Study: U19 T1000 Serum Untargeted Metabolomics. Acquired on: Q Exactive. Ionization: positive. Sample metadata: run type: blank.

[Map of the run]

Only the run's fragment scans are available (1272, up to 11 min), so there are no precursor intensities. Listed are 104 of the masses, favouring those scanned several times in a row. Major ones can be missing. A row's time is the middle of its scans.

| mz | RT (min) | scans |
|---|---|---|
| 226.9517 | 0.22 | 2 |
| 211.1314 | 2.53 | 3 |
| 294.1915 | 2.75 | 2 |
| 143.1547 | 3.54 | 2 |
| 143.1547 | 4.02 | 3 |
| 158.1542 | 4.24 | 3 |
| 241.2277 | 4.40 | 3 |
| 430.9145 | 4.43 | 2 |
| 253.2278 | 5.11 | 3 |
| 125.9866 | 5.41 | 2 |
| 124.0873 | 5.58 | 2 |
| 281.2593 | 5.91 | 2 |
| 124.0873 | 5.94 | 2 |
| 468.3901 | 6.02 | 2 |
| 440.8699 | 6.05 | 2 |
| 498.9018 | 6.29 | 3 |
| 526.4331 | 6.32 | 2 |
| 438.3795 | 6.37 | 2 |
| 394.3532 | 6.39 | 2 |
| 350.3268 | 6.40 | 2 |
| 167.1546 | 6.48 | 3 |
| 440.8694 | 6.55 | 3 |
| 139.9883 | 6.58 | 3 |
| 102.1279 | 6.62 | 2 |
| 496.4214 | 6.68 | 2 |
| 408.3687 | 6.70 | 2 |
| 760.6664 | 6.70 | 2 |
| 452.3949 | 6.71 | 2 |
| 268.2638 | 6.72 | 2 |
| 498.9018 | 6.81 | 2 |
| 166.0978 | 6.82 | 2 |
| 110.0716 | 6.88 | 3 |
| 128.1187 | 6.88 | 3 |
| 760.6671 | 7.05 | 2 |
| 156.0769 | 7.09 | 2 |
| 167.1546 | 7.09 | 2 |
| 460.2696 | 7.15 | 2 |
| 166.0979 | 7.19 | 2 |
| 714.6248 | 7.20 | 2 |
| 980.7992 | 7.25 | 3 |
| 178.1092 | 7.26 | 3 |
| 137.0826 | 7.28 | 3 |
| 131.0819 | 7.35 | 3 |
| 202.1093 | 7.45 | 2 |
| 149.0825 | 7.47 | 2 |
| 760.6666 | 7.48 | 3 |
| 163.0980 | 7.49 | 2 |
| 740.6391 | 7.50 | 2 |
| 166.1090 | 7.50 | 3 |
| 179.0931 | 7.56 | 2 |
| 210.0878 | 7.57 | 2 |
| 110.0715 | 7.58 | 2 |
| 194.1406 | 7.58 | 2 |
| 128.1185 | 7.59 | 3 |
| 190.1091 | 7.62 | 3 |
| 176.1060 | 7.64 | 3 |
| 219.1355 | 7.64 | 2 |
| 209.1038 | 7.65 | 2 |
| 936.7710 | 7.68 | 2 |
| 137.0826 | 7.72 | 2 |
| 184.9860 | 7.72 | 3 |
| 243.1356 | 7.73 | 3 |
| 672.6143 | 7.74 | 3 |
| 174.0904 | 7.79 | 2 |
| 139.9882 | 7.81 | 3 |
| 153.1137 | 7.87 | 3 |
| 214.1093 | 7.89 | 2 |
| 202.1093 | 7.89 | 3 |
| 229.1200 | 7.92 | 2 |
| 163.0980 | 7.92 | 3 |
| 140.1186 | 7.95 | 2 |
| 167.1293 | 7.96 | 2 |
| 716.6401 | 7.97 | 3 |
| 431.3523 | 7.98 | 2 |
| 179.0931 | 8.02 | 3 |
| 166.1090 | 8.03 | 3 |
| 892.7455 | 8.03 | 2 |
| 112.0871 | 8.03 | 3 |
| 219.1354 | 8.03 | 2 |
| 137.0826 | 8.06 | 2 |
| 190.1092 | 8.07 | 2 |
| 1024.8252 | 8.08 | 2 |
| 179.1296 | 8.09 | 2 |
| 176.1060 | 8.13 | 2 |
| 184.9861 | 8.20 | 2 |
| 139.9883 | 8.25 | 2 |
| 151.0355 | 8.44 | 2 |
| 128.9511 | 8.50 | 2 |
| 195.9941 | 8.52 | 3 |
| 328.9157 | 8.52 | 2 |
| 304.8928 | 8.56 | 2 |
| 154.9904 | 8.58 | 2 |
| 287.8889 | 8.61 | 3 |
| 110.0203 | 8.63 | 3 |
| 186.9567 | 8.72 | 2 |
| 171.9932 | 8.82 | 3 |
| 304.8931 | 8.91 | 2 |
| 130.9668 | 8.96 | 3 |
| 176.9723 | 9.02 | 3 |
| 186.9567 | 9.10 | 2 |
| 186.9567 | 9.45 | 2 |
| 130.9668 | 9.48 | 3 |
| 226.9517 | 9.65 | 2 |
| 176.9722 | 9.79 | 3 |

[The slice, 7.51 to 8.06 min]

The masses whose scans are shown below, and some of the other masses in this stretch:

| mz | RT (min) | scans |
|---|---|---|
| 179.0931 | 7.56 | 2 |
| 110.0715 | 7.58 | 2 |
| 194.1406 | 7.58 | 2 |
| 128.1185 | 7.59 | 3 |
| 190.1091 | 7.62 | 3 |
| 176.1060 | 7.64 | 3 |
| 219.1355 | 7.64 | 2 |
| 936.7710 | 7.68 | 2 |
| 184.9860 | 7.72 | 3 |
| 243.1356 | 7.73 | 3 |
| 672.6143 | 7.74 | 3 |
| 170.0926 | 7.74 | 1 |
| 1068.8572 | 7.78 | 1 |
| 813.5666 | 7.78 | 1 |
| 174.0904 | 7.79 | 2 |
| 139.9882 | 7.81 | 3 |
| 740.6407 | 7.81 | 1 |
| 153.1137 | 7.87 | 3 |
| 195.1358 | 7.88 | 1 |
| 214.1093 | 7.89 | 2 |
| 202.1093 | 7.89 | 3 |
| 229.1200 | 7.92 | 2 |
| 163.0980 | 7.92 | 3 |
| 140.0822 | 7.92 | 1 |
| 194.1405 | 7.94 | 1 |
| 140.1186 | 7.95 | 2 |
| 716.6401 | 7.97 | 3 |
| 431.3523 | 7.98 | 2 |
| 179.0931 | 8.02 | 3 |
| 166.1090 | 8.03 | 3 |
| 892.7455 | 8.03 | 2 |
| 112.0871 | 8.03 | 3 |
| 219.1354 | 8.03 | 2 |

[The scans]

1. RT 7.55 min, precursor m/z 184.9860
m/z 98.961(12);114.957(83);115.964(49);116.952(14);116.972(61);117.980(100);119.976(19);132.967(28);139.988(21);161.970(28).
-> Reads as inorganic or metal-containing ion. This scan alone may not settle the call. (p = 0.78)

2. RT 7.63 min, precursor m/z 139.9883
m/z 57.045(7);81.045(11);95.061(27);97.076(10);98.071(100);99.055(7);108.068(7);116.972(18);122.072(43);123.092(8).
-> No annotation.

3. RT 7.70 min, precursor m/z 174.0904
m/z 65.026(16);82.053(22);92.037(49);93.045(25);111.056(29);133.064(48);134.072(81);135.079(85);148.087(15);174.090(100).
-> Low-mass fragments fit 134.072 C7H8N3+.

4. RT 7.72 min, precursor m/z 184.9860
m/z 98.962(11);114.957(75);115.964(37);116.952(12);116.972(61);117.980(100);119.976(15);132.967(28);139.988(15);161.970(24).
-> Reads as inorganic or metal-containing ion. (p = 0.80)

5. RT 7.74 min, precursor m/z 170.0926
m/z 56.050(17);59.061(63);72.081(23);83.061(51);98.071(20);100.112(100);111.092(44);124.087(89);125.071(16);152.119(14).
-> C7H12N3O2+; most likely C7H11N3O2 as [M+H]+. No structure assigned. (p = 0.79).
Structure candidates, most likely first:
1-Methyl-L-histidine, Cn1cnc(CC(N)C(=O)O)c1 as [M+H]+, p=0.06
3-methylhistidine, C[n+]1c[nH]cc1CC(N)C(=O)O as [M+H]+, p=0.06
2-(1H-imidazol-5-ylmethylamino)propanoic acid, CC(NCc1cnc[nH]1)C(=O)O as [M+H]+, p=0.04
not listed, p=0.84
Peak formulas, by exact mass:
125.071 C6H9N2O+ (loss of CH3NO)
124.087 C6H10N3+ (loss of CH2O2)
111.092 C6H11N2+ (loss of CHNO2)
98.071 C4H8N3+ (loss of C3H4O2)
83.061 C4H7N2+ (loss of C3H5NO2)
72.081 C4H10N+ (loss of C3H2N2O2)
59.061 C2H7N2+
56.050 C3H6N+

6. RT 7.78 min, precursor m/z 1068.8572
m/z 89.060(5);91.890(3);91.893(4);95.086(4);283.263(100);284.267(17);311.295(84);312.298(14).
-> [M+NH4]+ of C58H114O15; probably CCCCCCCCCCCCCCCCCC(=O)OCCOCCOCCOCCOCCOCCOCCOCCOCCOCCOCCOCCOC(=O)CCCCCCCCCCCCCCC or a near isomer. (p = 0.74).
Peak formulas, by exact mass:
311.295 C20H39O2+
283.263 C18H35O2+

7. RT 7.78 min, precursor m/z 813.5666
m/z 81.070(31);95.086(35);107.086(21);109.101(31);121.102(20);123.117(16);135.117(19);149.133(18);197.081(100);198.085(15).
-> Low-mass fragments fit 149.133 C11H17+, 135.117 C10H15+, 123.117 C9H15+, 121.102 C9H13+, 109.101 C8H13+, 107.086 C8H11+, 95.086 C7H11+, 81.070 C6H9+.

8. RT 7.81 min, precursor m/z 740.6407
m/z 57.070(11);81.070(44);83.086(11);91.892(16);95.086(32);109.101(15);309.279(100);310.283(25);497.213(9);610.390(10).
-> Best ion formula, uncertain: C44H86NO7+. (p = 0.86).
Peak formulas, by exact mass:
309.279 C20H37O2+
109.101 C8H13+
95.086 C7H11+
83.086 C6H11+
81.070 C6H9+
57.070 C4H9+

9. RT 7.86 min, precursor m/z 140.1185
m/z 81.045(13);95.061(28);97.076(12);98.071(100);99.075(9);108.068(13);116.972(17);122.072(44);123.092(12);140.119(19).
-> C7H14N3+; most likely C7H13N3 as [M+H]+. No structure assigned. (p = 0.87).
Peak formulas, by exact mass:
140.119 precursor
123.092 C7H11N2+ (loss of NH3)
108.068 C6H8N2+•
98.071 C4H8N3+ (loss of C3H6)
97.076 C5H9N2+ (loss of C2H5N)
95.061 C5H7N2+ (loss of C2H7N)
81.045 C4H5N2+ (loss of C3H9N)

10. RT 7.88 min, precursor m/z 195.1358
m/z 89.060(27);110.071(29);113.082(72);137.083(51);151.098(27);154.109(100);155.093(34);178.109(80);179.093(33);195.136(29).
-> Best ion formula, uncertain: C8H15N6+. (p = 0.55).
Peak formulas, by exact mass:
195.136 precursor
178.109 C8H12N5+ (loss of NH3)
154.109 C6H12N5+ (loss of C2H3N)
151.098 C7H11N4+ (loss of CH4N2)
137.083 C6H9N4+ (loss of C2H6N2)
113.082 C4H9N4+ (loss of C4H6N2)
110.071 C5H8N3+ (loss of C3H7N3)

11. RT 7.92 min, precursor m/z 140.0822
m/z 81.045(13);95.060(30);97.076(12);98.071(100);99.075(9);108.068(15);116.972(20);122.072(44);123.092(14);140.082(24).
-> C6H10N3O+; most likely C6H9N3O as [M+H]+. No structure assigned. (p = 0.85).
Peak formulas, by exact mass:
140.082 precursor
122.072 C6H8N3+ (loss of H2O)
98.071 C4H8N3+ (loss of C2H2O)
97.076 C5H9N2+ (loss of HNCO)
95.060 C5H7N2+ (loss of CH3NO)
81.045 C4H5N2+ (loss of C2H5NO)

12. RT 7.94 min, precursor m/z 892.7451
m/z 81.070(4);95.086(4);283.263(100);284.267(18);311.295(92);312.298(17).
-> [M+NH4]+ of C50H98O11; probably CCCCCCCCCCCCCCCCCC(=O)OCCOCCOCCOCCOCCOCCOCCOCCOC(=O)CCCCCCCCCCCCCCC or a near isomer. (p = 0.75). Class: Glycerolipids.
Peak formulas, by exact mass:
311.295 C20H39O2+
283.263 C18H35O2+

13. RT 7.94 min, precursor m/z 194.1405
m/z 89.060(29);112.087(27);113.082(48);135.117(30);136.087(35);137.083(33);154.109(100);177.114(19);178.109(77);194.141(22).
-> Best ion formula, uncertain: C9H16N5+. (p = 0.57).
Peak formulas, by exact mass:
194.141 precursor
178.109 C8H12N5+ (loss of CH4)
154.109 C6H12N5+ (loss of C3H4)
137.083 C6H9N4+ (loss of C3H7N)
136.087 C7H10N3+ (loss of C2H6N2)
113.082 C4H9N4+ (loss of C5H7N)
112.087 C5H10N3+ (loss of C4H6N2)

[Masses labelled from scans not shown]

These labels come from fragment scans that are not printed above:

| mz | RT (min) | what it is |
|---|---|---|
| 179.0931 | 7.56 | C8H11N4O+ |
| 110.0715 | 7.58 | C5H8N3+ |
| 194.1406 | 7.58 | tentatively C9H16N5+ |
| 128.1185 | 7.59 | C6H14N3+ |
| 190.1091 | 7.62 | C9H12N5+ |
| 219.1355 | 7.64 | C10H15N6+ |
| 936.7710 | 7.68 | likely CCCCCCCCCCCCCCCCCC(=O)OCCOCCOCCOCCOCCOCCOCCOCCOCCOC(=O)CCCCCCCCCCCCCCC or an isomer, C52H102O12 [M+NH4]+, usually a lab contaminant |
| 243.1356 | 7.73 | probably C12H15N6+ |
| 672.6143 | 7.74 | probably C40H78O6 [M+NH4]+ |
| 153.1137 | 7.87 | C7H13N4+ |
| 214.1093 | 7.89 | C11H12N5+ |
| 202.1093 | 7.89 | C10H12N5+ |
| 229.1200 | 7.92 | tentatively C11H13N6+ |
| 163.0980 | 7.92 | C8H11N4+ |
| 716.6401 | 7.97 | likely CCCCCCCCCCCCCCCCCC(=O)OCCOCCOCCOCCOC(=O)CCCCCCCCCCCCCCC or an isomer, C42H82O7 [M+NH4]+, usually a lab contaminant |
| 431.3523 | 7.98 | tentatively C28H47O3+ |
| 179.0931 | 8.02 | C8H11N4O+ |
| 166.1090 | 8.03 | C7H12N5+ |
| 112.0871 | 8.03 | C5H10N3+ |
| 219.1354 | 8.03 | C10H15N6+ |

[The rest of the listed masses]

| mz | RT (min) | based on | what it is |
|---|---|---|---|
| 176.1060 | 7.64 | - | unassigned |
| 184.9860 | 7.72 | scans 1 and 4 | probably an inorganic or metal-containing ion |
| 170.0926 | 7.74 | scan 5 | probably C7H11N3O2 [M+H]+ |
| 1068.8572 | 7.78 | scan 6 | likely CCCCCCCCCCCCCCCCCC(=O)OCCOCCOCCOCCOCCOCCOCCOCCOCCOCCOCCOCCOC(=O)CCCCCCCCCCCCCCC or an isomer, C58H114O15 [M+NH4]+, usually a lab contaminant |
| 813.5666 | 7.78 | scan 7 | unassigned |
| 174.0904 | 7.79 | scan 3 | unassigned |
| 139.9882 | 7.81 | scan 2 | unassigned |
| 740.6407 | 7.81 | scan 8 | tentatively C44H86NO7+ |
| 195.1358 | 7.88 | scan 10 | tentatively C8H15N6+ |
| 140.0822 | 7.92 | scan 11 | probably C6H9N3O [M+H]+ |
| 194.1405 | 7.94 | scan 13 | tentatively C9H16N5+ |
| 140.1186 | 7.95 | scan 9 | probably C7H13N3 [M+H]+ |
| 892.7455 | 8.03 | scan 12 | likely CCCCCCCCCCCCCCCCCC(=O)OCCOCCOCCOCCOCCOCCOCCOCCOC(=O)CCCCCCCCCCCCCCC or an isomer, C50H98O11 [M+NH4]+, usually a lab contaminant |